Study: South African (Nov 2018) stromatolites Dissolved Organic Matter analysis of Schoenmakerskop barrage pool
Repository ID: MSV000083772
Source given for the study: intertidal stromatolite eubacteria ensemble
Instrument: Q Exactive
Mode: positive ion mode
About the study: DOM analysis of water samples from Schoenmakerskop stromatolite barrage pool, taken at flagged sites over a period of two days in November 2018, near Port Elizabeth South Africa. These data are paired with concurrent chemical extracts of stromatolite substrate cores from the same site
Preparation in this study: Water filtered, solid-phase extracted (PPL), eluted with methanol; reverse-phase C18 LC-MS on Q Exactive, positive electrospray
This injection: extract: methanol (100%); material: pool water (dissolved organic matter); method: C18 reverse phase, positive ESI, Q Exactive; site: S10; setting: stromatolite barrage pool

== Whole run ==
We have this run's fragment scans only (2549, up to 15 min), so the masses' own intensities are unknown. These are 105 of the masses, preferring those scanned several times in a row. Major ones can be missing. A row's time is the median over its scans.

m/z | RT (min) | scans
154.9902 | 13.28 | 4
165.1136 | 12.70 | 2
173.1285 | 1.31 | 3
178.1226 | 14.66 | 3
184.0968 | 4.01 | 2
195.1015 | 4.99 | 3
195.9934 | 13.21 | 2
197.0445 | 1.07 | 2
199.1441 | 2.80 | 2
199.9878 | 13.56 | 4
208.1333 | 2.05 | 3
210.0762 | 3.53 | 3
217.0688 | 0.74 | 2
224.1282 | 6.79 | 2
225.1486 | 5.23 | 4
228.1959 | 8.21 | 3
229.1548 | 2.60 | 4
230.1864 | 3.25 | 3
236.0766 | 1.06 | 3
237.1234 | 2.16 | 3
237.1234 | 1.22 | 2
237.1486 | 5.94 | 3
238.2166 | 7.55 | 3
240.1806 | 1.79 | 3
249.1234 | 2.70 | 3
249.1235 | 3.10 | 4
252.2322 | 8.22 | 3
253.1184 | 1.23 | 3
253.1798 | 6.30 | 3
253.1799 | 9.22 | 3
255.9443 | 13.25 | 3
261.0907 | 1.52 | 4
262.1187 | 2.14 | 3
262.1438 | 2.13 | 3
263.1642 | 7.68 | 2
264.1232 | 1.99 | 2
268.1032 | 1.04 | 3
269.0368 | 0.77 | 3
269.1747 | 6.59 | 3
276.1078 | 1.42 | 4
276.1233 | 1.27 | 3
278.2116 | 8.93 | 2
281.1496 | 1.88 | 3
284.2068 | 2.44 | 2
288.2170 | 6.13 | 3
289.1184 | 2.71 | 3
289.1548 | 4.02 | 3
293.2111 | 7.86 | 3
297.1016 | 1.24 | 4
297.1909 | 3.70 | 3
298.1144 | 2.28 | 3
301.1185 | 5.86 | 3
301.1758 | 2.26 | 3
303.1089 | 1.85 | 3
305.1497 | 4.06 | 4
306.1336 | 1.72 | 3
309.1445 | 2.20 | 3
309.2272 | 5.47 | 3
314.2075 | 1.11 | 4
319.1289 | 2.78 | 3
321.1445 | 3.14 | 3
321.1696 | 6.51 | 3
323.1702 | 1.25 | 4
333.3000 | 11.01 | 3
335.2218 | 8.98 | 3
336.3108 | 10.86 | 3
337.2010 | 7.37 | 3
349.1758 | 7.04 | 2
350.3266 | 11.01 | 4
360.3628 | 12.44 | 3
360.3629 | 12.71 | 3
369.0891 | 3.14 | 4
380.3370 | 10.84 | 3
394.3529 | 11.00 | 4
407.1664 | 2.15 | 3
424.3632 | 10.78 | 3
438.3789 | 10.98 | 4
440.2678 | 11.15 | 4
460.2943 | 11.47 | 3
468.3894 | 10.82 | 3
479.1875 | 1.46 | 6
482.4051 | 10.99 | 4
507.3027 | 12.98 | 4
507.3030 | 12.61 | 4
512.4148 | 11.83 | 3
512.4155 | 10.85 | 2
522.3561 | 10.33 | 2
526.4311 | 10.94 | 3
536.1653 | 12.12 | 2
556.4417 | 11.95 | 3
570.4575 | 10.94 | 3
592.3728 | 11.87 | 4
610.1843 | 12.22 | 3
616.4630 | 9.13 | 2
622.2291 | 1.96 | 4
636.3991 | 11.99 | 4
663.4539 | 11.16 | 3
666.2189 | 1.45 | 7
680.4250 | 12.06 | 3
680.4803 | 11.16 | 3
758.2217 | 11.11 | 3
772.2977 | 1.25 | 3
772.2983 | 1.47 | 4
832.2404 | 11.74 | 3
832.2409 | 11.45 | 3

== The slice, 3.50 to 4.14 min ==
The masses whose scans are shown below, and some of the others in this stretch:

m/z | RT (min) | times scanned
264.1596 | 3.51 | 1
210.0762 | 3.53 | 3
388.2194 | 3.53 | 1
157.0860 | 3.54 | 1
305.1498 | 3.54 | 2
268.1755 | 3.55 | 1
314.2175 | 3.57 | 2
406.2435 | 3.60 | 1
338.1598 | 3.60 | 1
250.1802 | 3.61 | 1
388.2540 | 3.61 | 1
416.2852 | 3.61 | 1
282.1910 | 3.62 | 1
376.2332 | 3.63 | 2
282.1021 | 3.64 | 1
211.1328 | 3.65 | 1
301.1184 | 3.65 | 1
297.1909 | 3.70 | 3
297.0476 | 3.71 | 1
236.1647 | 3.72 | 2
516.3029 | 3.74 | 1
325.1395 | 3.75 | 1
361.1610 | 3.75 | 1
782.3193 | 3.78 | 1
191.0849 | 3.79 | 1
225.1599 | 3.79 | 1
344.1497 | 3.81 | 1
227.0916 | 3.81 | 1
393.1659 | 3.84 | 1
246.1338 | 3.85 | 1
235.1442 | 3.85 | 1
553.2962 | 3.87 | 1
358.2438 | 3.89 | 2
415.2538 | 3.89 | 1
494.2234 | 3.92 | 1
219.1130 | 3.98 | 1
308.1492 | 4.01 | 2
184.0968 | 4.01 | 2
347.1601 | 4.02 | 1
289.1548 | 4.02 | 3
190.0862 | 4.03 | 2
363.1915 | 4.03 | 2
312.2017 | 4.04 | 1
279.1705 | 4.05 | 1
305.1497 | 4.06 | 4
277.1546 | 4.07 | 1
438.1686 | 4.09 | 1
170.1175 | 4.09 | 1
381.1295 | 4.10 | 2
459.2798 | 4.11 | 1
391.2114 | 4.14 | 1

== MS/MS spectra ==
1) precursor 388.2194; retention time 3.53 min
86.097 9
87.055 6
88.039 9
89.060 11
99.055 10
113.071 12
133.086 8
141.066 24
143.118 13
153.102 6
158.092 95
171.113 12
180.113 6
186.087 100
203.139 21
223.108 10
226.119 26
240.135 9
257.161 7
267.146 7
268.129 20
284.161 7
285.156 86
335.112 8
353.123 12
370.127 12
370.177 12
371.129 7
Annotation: Likely formula C16H29N5O6 ([M+H]+, ion C16H30N5O6+). (p = 0.93). Class: Polypeptides.
Fragment ions: 86.097 C5H12N+ | 87.055 C3H7N2O+ | 88.039 C3H6NO2+ | 89.060 C4H9O2+ | 99.055 C4H7N2O+ | 113.071 C5H9N2O+ | 133.086 C6H13O3+ | 141.066 C6H9N2O2+ | 143.118 C7H15N2O+ | 153.102 C8H13N2O+ | 158.092 C6H12N3O2+ | 171.113 C8H15N2O2+ | 180.113 C9H14N3O+ | 186.087 C7H12N3O3+ | 203.139 C9H19N2O3+ | 223.108 C11H15N2O3+ | 226.119 C10H16N3O3+ | 240.135 C11H18N3O3+ | 257.161 C11H21N4O3+ | 267.146 C12H19N4O3+ | 268.129 C12H18N3O4+ | 284.161 C13H22N3O4+ | 285.156 C12H21N4O4+

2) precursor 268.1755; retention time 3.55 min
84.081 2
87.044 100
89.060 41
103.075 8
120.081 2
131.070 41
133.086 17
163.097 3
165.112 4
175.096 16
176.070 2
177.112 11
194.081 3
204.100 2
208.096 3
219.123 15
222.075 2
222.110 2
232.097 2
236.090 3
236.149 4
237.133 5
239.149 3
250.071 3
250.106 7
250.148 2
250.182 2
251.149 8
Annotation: Likely formula C11H22O6 ([M+NH4]+, ion C11H26NO6+). (p = 0.97).
Fragment ions: 87.044 C4H7O2+ | 89.060 C4H9O2+ | 103.075 C5H11O2+ | 131.070 C6H11O3+ | 133.086 C6H13O3+ | 165.112 C7H17O4+ | 175.096 C8H15O4+ | 177.112 C8H17O4+ | 219.123 C10H19O5+ | 236.149 C10H22NO5+ | 237.133 C10H21O6+ | 251.149 C11H23O6+
Structure candidates for C11H22O6 [M+NH4]+, most likely first: methyl 3-[2-[2-(2-methoxyethoxy)ethoxy]ethoxy]propanoate, COCCOCCOCCOCCC(=O)OC: 12% | something else: 88%

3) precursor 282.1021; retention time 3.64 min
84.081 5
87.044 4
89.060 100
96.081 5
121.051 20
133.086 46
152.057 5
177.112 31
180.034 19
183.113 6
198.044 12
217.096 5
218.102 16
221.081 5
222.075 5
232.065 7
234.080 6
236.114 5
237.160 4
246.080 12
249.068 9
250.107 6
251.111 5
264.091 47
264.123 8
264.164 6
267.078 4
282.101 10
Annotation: Likely formula C11H15N5O2S ([M+H]+, ion C11H16N5O2S+). (p = 0.92). Class: Imidazopyrimidines.
Fragment ions: 84.081 C5H10N+ | 96.081 C6H10N+ | 121.051 C5H5N4+ | 152.057 C5H6N5O+ | 180.034 C6H6N5S+ | 183.113 C9H15N2O2+ | 198.044 C6H8N5OS+ | 232.065 C10H10N5S+ | 234.080 C10H12N5S+ | 236.114 C10H14N5O2+ | 246.080 C11H12N5S+ | 264.091 C11H14N5OS+ | 282.101 precursor
Structure candidates for C11H15N5O2S [M+H]+, most likely first: CC(=CCNc1nc(S(C)=O)nc2nc[nH]c12)CO (in silico): 16% | something else: 84%

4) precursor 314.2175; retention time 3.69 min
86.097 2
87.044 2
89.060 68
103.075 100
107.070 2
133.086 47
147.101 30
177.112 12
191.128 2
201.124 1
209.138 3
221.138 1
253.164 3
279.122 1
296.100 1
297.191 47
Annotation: [M+NH4]+ of C13H28O7, probably hexaethylene glycol monomethyl ether, COCCOCCOCCOCCOCCOCCO. (p = 0.80). Class: Organooxygen compounds.
Fragment ions: 89.060 C4H9O2+ | 103.075 C5H11O2+ (piece *CCOCCOC) | 133.086 C6H13O3+ | 147.101 C7H15O3+ (piece *CCOCCOCCOC) | 297.191 C13H29O7+
Structure candidates for C13H28O7 [M+NH4]+, most likely first: hexaethylene glycol monomethyl ether, COCCOCCOCCOCCOCCOCCO: 80% | something else: 20%

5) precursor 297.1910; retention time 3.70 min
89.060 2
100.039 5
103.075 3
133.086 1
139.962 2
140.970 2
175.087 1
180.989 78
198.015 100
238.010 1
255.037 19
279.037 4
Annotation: Tentative composition C13H29O7+. Some main peaks are unassigned, so the spectrum may be mixed.

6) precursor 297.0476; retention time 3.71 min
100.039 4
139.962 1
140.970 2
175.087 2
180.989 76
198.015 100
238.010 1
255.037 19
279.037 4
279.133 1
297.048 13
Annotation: Likely formula C11H12N4O2S2 ([M+H]+, ion C11H13N4O2S2+). (p = 0.88). Class: Carboxylic acids and derivatives.
Fragment ions: 100.039 C4H6NO2+ | 180.989 C7H5N2S2+ | 198.015 C7H8N3S2+ | 255.037 C9H11N4OS2+ | 279.037 C11H11N4OS2+ | 297.048 precursor
Structure candidates for C11H12N4O2S2 [M+H]+, most likely first: CC(=O)NCC(=O)NCc1nc(-c2nccs2)cs1 (in silico): 15% | something else: 85%

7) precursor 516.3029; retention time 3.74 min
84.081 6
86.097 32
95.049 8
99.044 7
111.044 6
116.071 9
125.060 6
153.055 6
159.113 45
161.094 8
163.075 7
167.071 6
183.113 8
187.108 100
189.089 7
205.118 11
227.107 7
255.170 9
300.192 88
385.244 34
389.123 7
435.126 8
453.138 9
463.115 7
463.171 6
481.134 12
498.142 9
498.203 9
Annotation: Tentative composition C23H42N5O8+. (p = 0.81).
Fragment ions: 84.081 C5H10N+ | 86.097 C5H12N+ | 95.049 C6H7O+ | 99.044 C5H7O2+ | 111.044 C6H7O2+ | 116.071 C5H10NO2+ | 125.060 C7H9O2+ | 153.055 C8H9O3+ | 159.113 C7H15N2O2+ | 163.075 C10H11O2+ | 167.071 C9H11O3+ | 183.113 C9H15N2O2+ | 187.108 C8H15N2O3+ | 205.118 C8H17N2O4+ | 227.107 C15H15O2+ | 255.170 C13H23N2O3+ | 300.192 C14H26N3O4+ | 385.244 C18H33N4O5+

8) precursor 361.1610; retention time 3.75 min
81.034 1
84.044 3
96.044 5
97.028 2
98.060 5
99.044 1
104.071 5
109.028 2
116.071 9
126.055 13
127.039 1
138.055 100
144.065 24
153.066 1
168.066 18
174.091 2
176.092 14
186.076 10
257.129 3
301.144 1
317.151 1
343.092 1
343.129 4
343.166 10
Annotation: Tentative composition C15H25N2O8+. (p = 0.62).
Fragment ions: 96.044 C5H6NO+ | 98.060 C5H8NO+ | 104.071 C4H10NO2+ | 116.071 C5H10NO2+ | 126.055 C6H8NO2+ | 138.055 C7H8NO2+ | 144.065 C6H10NO3+ | 168.066 C8H10NO3+ | 176.092 C7H14NO4+ | 186.076 C8H12NO4+
Structure candidates, most likely first: COC(=O)C(C)NC(=O)C(C)OC1C(O)C2COC(O2)C1NC(C)=O as [M+H]+ (in silico): 9% | COC(=O)C(C)NC(=O)C(C)OC1C(O)C(CO)OC(O)C1NC(C)=O as [M+H-H2O]+ (in silico): 4% | something else: 87%

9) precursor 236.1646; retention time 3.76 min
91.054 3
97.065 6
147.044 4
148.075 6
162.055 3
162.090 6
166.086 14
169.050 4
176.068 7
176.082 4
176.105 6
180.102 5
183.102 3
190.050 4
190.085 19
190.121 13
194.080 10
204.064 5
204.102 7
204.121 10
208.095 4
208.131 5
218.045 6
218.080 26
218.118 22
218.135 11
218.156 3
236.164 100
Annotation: Tentative composition C14H22NO2+.

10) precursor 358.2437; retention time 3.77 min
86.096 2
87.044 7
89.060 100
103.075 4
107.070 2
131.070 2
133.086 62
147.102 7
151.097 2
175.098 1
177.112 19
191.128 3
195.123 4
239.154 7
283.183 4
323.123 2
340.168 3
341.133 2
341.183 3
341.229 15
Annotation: Likely formula C15H32O8 ([M+NH4]+, ion C15H36NO8+). (p = 0.98). Class: Organooxygen compounds.
Fragment ions: 87.044 C4H7O2+ | 89.060 C4H9O2+ | 133.086 C6H13O3+ | 147.102 C7H15O3+ | 177.112 C8H17O4+

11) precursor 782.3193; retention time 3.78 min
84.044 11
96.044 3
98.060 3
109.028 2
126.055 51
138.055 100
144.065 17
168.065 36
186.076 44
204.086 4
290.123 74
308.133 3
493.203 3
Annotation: Tentative composition C32H52N3O19+. (p = 0.71).
Fragment ions: 84.044 C4H6NO+ | 126.055 C6H8NO2+ | 138.055 C7H8NO2+ | 144.065 C6H10NO3+ | 168.065 C8H10NO3+ | 186.076 C8H12NO4+ | 204.086 C8H14NO5+ | 290.123 C12H20NO7+

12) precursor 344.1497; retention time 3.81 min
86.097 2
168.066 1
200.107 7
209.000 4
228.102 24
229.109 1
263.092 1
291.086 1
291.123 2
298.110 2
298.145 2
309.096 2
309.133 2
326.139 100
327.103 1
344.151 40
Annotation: Tentative composition C19H22NO5+. (p = 0.53).
Fragment ions: 200.107 C13H14NO+ | 228.102 C14H14NO2+ | 326.139 C19H20NO4+ | 344.151 precursor

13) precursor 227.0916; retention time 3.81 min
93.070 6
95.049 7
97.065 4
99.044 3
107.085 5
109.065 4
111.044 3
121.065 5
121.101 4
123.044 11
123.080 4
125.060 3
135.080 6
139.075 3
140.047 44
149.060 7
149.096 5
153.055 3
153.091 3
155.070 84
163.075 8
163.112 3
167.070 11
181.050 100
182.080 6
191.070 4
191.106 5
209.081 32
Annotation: Likely formula C11H14O5 ([M+H]+, ion C11H15O5+). (p = 0.97). Class: Organooxygen compounds.
Fragment ions: 93.070 C7H9+ | 95.049 C6H7O+ | 97.065 C6H9O+ | 107.085 C8H11+ | 109.065 C7H9O+ | 121.065 C8H9O+ | 123.044 C7H7O2+ | 135.080 C9H11O+ | 140.047 C7H8O3+• | 149.060 C9H9O2+ | 149.096 C10H13O+ | 155.070 C8H11O3+ | 163.075 C10H11O2+ | 167.070 C9H11O3+ | 181.050 C9H9O4+ | 209.081 C11H13O4+
Structure candidates for C11H14O5 [M+H]+, most likely first: COc1cc(C(=O)CCO)cc(OC)c1O: 40% | something else: 60%

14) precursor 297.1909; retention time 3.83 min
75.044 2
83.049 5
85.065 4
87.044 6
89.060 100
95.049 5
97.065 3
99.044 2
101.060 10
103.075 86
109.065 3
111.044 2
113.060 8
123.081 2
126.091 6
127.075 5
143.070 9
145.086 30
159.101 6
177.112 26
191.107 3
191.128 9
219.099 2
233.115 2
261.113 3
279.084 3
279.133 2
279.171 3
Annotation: Likely formula C13H28O7 ([M+H]+, ion C13H29O7+). (p = 0.95).
Fragment ions: 83.049 C5H7O+ | 85.065 C5H9O+ | 87.044 C4H7O2+ | 89.060 C4H9O2+ | 95.049 C6H7O+ | 101.060 C5H9O2+ | 103.075 C5H11O2+ | 113.060 C6H9O2+ | 127.075 C7H11O2+ | 143.070 C7H11O3+ | 145.086 C7H13O3+ | 159.101 C8H15O3+ | 177.112 C8H17O4+ | 191.128 C9H19O4+

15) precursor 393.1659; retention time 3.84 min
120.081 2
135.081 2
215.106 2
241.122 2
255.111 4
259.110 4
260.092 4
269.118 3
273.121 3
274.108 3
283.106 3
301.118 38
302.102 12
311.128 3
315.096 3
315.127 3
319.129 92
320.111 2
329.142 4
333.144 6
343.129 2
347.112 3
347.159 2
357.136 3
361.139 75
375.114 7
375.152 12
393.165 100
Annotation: Tentative composition C19H25N2O7+. (p = 0.79).
Fragment ions: 301.118 C16H17N2O4+ | 302.102 C16H16NO5+ | 319.129 C16H19N2O5+ | 333.144 C17H21N2O5+ | 361.139 C18H21N2O6+ | 393.165 precursor

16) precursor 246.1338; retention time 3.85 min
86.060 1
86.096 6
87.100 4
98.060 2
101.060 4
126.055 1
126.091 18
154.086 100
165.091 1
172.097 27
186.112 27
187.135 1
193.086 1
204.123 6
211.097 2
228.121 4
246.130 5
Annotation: Likely formula C11H19NO5 ([M+H]+, ion C11H20NO5+). (p = 0.89).
Fragment ions: 86.096 C5H12N+ | 101.060 C5H9O2+ | 126.091 C7H12NO+ | 154.086 C8H12NO2+ | 172.097 C8H14NO3+ | 186.112 C9H16NO3+ | 204.123 C9H18NO4+

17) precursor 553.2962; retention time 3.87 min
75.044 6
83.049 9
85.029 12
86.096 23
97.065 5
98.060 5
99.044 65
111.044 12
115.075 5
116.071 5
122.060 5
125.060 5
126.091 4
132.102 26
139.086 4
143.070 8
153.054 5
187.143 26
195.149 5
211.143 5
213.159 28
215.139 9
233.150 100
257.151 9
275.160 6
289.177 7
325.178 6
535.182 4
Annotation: Low-mass fragments fit 143.070 C7H11O3+, 132.102 C6H14NO2+, 116.071 C5H10NO2+, 111.044 C6H7O2+, 99.044 C5H7O2+, 98.060 C5H8NO+, 97.065 C6H9O+, 86.096 C5H12N+, 85.029 C4H5O2+, 83.049 C5H7O+, 75.044 C3H7O2+.

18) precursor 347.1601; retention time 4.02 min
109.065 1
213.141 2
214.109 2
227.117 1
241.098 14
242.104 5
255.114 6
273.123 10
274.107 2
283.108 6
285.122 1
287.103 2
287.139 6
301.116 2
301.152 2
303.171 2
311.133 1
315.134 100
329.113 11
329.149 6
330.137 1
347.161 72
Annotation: Likely formula C18H22N2O5 ([M+H]+, ion C18H23N2O5+). (p = 0.80).
Fragment ions: 241.098 C14H13N2O2+ | 255.114 C15H15N2O2+ | 273.123 C15H17N2O3+ | 283.108 C16H15N2O3+ | 287.139 C16H19N2O3+ | 315.134 C17H19N2O4+ | 329.149 C18H21N2O4+ | 347.161 precursor

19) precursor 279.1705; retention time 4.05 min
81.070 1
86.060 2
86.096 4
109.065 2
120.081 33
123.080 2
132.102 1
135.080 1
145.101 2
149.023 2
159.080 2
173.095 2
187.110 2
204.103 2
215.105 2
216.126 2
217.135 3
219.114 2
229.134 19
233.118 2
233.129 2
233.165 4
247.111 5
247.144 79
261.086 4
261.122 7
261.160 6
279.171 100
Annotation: Likely formula C15H22N2O3 ([M+H]+, ion C15H23N2O3+). (p = 0.84).
Fragment ions: 86.096 C5H12N+ | 120.081 C8H10N+ | 229.134 C14H17N2O+ | 233.165 C14H21N2O+ | 247.144 C14H19N2O2+ | 261.160 C15H21N2O2+ | 279.171 precursor

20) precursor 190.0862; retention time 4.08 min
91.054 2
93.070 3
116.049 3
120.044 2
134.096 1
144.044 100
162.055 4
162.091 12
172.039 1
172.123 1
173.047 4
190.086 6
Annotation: Tentative composition C11H12NO2+. This scan alone may not settle the call. (p = 0.77).
Fragment ions: 144.044 C9H6NO+ | 162.055 C9H8NO2+ | 162.091 C10H12NO+ | 190.086 precursor

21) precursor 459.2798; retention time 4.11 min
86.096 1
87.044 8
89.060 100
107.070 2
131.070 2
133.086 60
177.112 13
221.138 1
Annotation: The ion is C20H43O11+. (p = 0.99). Class: Organooxygen compounds.
Fragment ions: 87.044 C4H7O2+ | 89.060 C4H9O2+ | 133.086 C6H13O3+ | 177.112 C8H17O4+

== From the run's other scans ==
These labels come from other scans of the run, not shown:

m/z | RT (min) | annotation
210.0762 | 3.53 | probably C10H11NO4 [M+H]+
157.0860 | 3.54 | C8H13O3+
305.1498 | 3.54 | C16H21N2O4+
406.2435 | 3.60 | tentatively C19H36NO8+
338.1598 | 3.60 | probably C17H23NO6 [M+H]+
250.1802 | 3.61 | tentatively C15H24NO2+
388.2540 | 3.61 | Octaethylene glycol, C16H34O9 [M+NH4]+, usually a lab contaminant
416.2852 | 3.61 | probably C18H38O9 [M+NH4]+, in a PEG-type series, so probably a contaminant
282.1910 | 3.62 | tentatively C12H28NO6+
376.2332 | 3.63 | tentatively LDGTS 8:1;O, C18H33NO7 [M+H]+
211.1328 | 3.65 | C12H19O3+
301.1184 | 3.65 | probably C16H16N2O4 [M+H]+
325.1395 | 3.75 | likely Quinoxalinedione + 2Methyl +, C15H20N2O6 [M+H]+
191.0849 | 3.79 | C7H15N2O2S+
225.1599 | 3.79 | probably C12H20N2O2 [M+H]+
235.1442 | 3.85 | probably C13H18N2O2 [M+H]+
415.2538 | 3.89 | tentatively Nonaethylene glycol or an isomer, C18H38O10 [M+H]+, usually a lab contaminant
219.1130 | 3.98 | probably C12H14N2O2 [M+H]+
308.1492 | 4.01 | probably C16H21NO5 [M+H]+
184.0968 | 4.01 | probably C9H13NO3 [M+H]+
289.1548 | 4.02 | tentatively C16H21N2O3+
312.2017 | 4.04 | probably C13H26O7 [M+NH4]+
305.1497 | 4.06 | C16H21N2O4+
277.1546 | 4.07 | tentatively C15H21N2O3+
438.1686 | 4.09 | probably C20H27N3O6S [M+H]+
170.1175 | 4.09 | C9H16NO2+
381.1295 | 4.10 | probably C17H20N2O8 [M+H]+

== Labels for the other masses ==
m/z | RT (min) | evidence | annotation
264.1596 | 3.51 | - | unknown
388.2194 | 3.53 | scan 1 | probably C16H29N5O6 [M+H]+
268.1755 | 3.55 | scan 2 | probably C11H22O6 [M+NH4]+
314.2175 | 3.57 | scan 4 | likely hexaethylene glycol monomethyl ether, C13H28O7 [M+NH4]+, usually a lab contaminant
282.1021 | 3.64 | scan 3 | probably C11H15N5O2S [M+H]+
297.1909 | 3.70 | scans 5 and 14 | probably C13H28O7 [M+H]+
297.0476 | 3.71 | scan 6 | probably C11H12N4O2S2 [M+H]+
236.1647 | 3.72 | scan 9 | tentatively C14H22NO2+
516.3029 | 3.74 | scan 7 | tentatively C23H42N5O8+
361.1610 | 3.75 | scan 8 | tentatively C15H25N2O8+
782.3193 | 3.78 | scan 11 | tentatively C32H52N3O19+
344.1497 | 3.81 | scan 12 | tentatively C19H22NO5+
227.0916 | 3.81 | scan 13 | probably C11H14O5 [M+H]+
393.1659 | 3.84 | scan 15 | tentatively C19H25N2O7+
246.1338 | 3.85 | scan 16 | probably C11H19NO5 [M+H]+
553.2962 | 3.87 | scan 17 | unknown
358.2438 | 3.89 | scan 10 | probably C15H32O8 [M+NH4]+, in a PEG-type series, so probably a contaminant
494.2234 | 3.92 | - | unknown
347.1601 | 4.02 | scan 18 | probably C18H22N2O5 [M+H]+
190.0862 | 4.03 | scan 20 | tentatively C11H12NO2+
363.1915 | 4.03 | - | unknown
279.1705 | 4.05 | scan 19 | probably C15H22N2O3 [M+H]+
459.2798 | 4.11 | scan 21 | C20H43O11+, in a PEG-type series, so probably a contaminant
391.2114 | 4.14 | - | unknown